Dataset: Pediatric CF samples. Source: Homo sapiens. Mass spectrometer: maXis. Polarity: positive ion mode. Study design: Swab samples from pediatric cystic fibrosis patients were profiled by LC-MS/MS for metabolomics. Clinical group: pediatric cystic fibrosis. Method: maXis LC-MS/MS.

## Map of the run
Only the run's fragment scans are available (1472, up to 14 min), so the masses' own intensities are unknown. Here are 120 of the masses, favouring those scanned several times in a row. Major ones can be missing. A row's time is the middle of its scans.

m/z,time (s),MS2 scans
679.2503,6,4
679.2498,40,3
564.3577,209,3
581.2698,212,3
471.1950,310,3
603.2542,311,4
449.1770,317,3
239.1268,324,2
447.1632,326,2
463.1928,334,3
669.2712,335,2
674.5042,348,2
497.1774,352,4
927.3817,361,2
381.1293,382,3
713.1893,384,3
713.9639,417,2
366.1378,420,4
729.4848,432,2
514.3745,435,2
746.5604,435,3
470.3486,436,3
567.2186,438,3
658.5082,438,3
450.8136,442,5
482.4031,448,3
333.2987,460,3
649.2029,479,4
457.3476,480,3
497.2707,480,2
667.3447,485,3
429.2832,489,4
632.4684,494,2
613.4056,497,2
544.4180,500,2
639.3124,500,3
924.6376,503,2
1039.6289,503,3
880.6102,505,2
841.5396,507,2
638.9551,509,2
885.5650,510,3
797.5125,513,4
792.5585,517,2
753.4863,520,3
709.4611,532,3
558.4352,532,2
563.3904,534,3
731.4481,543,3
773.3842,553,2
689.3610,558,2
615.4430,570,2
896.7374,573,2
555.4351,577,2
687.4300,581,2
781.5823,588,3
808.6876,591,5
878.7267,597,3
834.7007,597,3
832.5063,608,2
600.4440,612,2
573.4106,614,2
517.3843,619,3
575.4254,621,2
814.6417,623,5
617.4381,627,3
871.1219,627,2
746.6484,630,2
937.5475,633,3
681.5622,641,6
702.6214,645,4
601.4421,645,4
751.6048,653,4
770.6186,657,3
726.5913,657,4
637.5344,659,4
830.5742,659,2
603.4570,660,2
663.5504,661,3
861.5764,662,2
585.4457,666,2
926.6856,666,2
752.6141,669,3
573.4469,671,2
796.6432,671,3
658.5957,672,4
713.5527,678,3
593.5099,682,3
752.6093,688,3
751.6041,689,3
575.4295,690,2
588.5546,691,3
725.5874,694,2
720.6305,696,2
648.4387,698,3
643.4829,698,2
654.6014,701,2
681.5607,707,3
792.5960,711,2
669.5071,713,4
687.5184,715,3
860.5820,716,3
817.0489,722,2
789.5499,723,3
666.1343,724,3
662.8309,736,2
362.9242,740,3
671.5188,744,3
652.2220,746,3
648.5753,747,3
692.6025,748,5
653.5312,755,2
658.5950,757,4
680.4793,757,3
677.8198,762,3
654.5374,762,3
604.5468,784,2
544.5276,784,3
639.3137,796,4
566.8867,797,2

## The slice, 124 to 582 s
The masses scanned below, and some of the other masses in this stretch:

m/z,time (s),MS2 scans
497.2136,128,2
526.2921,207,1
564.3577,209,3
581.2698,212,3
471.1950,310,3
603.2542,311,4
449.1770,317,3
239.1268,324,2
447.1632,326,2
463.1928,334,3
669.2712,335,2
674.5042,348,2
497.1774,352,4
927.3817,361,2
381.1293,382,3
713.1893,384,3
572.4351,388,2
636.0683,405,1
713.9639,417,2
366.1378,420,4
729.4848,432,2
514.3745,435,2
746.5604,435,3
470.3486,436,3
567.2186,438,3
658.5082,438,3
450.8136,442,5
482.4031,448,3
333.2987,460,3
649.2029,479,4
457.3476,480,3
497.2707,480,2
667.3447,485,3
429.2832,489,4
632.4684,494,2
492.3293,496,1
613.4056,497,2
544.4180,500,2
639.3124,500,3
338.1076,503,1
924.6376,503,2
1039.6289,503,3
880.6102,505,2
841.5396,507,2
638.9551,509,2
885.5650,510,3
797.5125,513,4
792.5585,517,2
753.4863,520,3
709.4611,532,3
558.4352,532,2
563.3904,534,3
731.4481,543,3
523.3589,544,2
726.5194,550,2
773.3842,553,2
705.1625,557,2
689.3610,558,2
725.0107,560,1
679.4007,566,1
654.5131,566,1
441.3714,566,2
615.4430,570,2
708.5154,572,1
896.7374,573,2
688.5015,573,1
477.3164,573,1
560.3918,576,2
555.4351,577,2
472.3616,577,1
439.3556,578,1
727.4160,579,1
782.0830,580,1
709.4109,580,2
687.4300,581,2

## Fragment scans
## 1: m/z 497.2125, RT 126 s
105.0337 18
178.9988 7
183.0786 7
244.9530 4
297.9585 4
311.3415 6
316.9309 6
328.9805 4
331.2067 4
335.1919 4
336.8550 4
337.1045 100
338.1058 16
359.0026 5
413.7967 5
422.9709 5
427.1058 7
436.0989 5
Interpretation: Ion formula probably C26H34NaO8+.
Assigned peaks: 337.1045 C18H18NaO5+; 105.0337 C7H5O+

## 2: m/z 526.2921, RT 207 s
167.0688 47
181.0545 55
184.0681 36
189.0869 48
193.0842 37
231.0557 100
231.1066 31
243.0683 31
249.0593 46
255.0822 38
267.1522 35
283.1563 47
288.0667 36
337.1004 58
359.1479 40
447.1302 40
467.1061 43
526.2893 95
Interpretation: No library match. No formula scored well.

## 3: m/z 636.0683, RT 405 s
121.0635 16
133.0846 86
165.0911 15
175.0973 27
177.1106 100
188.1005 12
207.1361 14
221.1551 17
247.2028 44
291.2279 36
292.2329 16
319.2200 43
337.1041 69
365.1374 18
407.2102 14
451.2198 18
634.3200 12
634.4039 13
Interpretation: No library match. No formula scored well. Low-mass fragments fit 165.0911 C10H13O2+.

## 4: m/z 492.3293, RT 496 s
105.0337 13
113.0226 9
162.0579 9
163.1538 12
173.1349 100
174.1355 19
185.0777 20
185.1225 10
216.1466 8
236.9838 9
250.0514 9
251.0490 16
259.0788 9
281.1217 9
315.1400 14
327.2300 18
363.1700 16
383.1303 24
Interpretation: Ion formula probably C28H46NO6+. Much of the strong signal is not assigned to this ion.

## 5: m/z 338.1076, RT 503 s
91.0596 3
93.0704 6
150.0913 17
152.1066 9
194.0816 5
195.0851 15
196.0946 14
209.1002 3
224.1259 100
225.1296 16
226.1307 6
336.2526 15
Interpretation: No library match. Candidate ion formulas, none certain: C12H20NO10+, score 0.37. Low-mass fragments fit 150.0913 C9H12NO+, 93.0704 C7H9+.

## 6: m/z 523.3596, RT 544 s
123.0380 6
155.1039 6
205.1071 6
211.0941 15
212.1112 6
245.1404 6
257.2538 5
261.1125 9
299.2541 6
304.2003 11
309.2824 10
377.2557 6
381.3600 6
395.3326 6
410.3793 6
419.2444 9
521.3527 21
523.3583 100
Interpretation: Ion formula probably C30H51O7+. This scan alone may not settle the call.

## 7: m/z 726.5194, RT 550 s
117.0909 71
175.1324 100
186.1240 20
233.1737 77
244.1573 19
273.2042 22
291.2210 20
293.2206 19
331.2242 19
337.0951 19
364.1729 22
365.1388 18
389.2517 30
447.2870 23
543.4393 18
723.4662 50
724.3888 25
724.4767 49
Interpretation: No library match. No formula scored well. Low-mass fragments fit 117.0909 C6H13O2+.

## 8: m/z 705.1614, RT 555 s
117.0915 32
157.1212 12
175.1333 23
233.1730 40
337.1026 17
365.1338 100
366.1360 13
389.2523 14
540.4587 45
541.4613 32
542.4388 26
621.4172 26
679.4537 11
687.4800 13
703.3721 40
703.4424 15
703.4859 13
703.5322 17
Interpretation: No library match. No formula scored well. Low-mass fragments fit 117.0915 C6H13O2+.

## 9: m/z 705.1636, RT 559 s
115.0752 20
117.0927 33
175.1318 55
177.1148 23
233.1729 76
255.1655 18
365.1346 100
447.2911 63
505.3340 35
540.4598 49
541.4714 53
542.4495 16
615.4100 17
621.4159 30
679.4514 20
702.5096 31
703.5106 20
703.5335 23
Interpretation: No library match. No formula scored well. Low-mass fragments fit 115.0752 C6H11O2+.

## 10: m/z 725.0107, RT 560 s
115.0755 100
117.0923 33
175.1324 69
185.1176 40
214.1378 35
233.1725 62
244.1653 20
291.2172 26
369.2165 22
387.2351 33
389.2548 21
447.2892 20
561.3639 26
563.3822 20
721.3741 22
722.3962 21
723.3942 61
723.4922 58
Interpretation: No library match. No formula scored well. Low-mass fragments fit 115.0755 C6H11O2+.

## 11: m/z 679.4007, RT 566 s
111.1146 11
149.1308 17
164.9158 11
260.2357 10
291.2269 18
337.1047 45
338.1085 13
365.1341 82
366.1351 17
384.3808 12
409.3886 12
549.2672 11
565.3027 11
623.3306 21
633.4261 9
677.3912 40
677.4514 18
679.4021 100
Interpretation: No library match. No formula scored well.

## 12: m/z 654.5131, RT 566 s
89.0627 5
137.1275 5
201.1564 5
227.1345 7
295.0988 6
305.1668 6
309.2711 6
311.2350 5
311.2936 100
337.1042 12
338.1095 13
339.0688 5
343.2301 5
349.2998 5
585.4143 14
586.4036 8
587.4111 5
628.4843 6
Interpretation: Ion C34H72NO10+, likely [M+NH4]+ of C34H68O10; structure open.
Ranked candidates for C34H68O10 [M+NH4]+: CCCCCCCCCCCCCCCCCC(=O)OCCOCCOCCOCCOCCOCCOCCOCCO: 0.44; CCCCCCCCCCOCCOCCOCCOCCOCCOCCOCCOCCOC(=O)CCCCCCC: 0.03; other: 0.53
Assigned peaks: 311.2936 C20H39O2+; 311.2350 C22H31O+

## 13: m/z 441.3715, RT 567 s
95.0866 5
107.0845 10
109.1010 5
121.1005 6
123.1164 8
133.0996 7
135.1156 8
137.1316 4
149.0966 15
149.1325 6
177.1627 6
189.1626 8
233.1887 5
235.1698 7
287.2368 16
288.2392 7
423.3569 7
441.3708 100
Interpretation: Likely 11-oxo-alpha-amyrin, CC1CCC2(C)CCC3(C)C(=CC(=O)C4C5(C)CCC(O)C(C)(C)C5CCC43C)C2C1C (C30H48O2, [M+H]+). Class: Prenol lipids.
Ranked candidates for C30H48O2 [M+H]+: 11-oxo-alpha-amyrin, CC1CCC2(C)CCC3(C)C(=CC(=O)C4C5(C)CCC(O)C(C)(C)C5CCC43C)C2C1C: 0.71; 11-oxo-beta-amyrin, CC1(C)CCC2(C)CCC3(C)C(=CC(=O)C4C5(C)CCC(O)C(C)(C)C5CCC43C)C2C1: 0.16; other: 0.13
Assigned peaks: 441.3708 C30H49O2+ (precursor); 287.2368 C20H31O+; 235.1698 C15H23O2+; 233.1887 C16H25O+; 189.1626 C14H21+; 177.1627 C13H21+; 149.1325 C11H17+; 149.0966 C10H13O+; 137.1316 C10H17+; 135.1156 C10H15+; 123.1164 C9H15+; 121.1005 C9H13+; 109.1010 C8H13+; 107.0845 C8H11+

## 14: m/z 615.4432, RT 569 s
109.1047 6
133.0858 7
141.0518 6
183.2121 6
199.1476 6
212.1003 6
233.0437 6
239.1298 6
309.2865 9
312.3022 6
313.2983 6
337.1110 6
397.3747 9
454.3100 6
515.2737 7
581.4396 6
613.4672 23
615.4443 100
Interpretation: Ion formula probably C32H64NaO9+. Another ion of the same compound would help confirm this.

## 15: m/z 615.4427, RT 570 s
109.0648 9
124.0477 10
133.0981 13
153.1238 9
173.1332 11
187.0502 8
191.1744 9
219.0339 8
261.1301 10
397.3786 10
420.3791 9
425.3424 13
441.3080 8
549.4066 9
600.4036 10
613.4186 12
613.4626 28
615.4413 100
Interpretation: Ion formula probably C32H64NaO9+. Another ion of the same compound would help confirm this.

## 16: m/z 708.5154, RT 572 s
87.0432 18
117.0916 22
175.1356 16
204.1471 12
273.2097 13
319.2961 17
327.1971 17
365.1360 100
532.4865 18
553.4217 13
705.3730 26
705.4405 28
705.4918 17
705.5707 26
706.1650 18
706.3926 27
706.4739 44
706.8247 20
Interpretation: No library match. No formula scored well. Losses from the precursor: C6H8O6 to 532.4865. Low-mass fragments fit 87.0432 C4H7O2+.

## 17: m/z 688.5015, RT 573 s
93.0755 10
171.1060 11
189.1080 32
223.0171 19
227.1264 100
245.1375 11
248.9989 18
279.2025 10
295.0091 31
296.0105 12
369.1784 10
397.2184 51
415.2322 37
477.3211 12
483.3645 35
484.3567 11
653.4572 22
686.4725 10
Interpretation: Ion formula probably C37H70NO10+.
Assigned peaks: 653.4572 C37H65O9+; 483.3645 C28H51O6+; 415.2322 C21H35O8+; 245.1375 C12H21O5+; 227.1264 C12H19O4+

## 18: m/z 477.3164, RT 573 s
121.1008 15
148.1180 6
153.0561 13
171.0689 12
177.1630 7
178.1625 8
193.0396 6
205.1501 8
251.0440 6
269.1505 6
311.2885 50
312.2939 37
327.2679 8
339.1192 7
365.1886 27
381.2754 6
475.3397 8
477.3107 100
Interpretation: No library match. No formula scored well. Low-mass fragments fit 121.1008 C9H13+.

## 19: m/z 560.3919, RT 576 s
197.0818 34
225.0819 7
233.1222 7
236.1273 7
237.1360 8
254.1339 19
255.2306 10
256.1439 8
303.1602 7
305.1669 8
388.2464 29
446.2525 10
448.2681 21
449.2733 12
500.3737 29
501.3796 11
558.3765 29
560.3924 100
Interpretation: Ion formula probably C31H55NNaO6+. This scan alone may not settle the call.

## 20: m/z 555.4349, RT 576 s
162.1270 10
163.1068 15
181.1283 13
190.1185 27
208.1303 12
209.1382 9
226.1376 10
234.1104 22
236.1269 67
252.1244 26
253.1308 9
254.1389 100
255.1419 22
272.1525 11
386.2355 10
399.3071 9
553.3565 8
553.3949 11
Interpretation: Ion C31H59N2O6+, likely [M+NH4]+ of C31H55NO6; structure open. Another ion of the same compound would help confirm this.
Assigned peaks: 272.1525 C16H20N2O2+•; 254.1389 C13H20NO4+; 236.1269 C13H18NO3+; 209.1382 C9H21O5+; 163.1068 C6H15N2O3+; 162.1270 C11H16N+

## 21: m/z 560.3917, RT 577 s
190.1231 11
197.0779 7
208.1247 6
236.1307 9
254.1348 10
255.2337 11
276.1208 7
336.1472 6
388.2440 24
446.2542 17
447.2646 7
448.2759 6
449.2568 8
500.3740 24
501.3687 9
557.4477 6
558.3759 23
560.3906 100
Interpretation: Elutes with scan 20, and the two masses fit one molecule, C31H55NO6, as [M+NH4]+ there and [M+Na]+ here. The ion is then C31H55NNaO6+.

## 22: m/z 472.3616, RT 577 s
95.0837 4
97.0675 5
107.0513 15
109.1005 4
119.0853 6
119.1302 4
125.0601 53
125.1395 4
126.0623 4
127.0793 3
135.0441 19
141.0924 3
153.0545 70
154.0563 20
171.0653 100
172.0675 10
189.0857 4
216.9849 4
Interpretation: Ion C26H50NO6+, likely [M+NH4]+ of C26H46O6; structure open.
Assigned peaks: 171.0653 C8H11O4+; 153.0545 C8H9O3+; 135.0441 C8H7O2+; 125.0601 C7H9O2+; 119.0853 C9H11+; 109.1005 C8H13+

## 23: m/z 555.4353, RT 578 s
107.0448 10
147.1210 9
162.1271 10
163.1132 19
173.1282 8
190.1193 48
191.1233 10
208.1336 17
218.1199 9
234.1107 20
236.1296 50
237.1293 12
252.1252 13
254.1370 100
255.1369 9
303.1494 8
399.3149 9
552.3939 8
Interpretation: Ion formula probably C31H59N2O6+. Another ion of the same compound would help confirm this.
Assigned peaks: 255.1369 C17H19O2+; 254.1370 C13H20NO4+; 236.1296 C16H16N2+•; 234.1107 C13H16NO3+; 208.1336 C12H18NO2+; 173.1282 C8H17N2O2+; 162.1271 C11H16N+; 107.0448 C2H7N2O3+

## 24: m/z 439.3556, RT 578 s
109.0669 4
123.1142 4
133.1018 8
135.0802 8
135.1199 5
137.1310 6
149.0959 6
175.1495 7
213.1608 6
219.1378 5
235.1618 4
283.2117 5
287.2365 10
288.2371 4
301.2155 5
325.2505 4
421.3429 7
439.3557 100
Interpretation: Ion formula C30H47O2+; adduct and structure open.

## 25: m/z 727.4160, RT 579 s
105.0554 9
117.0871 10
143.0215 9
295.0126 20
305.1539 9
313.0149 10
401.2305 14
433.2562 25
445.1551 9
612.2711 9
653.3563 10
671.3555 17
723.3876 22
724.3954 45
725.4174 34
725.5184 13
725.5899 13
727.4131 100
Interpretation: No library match. No formula scored well. Losses from the precursor: C4H8 to 671.3555.

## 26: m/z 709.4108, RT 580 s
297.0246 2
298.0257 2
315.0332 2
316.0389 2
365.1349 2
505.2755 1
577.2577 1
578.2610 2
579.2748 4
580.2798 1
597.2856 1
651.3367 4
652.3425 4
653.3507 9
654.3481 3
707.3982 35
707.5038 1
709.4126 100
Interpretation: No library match. Candidate ion formulas, none certain: C36H62NaO12+, score 0.22. Losses from the precursor: C4H8 to 653.3507.

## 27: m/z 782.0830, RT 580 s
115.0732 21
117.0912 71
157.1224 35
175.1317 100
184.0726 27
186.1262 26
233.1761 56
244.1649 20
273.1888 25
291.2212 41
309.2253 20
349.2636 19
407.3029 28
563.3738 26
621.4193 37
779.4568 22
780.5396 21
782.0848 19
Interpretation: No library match. No formula scored well. Low-mass fragments fit 157.1224 C9H17O2+, 117.0912 C6H13O2+.

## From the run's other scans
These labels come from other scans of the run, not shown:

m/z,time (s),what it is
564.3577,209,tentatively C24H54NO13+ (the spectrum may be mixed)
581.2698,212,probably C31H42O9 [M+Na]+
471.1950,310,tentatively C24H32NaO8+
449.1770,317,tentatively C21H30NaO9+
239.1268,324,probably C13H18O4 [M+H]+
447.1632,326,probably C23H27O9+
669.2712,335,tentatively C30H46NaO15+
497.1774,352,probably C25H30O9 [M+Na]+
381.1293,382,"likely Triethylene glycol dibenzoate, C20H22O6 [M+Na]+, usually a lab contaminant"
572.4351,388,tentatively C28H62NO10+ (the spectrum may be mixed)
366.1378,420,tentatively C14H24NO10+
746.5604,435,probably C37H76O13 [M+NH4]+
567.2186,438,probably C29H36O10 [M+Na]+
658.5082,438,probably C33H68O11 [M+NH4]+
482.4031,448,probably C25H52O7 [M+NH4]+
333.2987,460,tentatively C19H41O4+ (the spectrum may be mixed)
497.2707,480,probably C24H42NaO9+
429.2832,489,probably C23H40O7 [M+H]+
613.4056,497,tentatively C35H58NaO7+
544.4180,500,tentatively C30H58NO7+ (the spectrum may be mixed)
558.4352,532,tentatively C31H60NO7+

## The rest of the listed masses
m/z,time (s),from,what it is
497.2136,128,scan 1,tentatively C26H34NaO8+
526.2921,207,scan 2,no label
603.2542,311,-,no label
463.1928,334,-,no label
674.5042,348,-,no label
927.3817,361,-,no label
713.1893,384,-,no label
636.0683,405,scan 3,no label
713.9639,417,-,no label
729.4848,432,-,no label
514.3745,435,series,"likely a PEG-type polymer or detergent, in a series 44.026 Da apart in neutral mass"
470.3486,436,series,"likely a PEG-type polymer or detergent, in a series 44.026 Da apart in neutral mass"
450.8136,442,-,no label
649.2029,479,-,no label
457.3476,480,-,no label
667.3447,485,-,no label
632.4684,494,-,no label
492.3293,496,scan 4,tentatively C28H46NO6+ (the spectrum may be mixed)
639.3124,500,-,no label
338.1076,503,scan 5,no label
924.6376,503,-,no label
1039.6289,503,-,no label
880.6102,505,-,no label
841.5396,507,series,"likely a PEG-type polymer or detergent, in a series 44.026 Da apart in neutral mass"
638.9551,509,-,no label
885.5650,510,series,"likely a PEG-type polymer or detergent, in a series 44.026 Da apart in neutral mass"
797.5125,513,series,"likely a PEG-type polymer or detergent, in a series 44.026 Da apart in neutral mass"
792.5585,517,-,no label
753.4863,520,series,"likely a PEG-type polymer or detergent, in a series 44.026 Da apart in neutral mass"
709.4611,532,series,"likely a PEG-type polymer or detergent, in a series 44.026 Da apart in neutral mass"
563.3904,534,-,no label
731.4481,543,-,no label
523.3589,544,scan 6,tentatively C30H51O7+
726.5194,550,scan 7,no label
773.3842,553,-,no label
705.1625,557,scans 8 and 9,no label
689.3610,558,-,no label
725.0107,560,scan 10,no label
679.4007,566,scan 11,no label
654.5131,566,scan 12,probably C34H68O10 [M+NH4]+
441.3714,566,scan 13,"likely 11-oxo-alpha-amyrin, C30H48O2 [M+H]+"
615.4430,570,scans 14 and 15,tentatively C32H64NaO9+
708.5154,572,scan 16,no label
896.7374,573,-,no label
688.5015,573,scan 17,tentatively C37H70NO10+
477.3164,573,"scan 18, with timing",probably [M+Na]+ of the molecule that gives 472.3616 (C26H46O6)
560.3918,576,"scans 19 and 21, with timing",probably [M+Na]+ of the molecule that gives 555.4351 (C31H55NO6)
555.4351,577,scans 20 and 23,probably C31H55NO6 [M+NH4]+
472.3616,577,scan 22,probably C26H46O6 [M+NH4]+
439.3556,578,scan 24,probably C30H47O2+
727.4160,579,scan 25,no label
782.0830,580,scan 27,no label
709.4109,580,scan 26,no label
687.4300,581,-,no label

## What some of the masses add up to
- At 577 s, 2 masses probably come from one molecule, C31H55NO6: 555.4351 [M+NH4]+ and 560.3918 [M+Na]+.
- At 577 s, 2 masses probably come from one molecule, C26H46O6: 472.3616 [M+NH4]+ and 477.3164 [M+Na]+.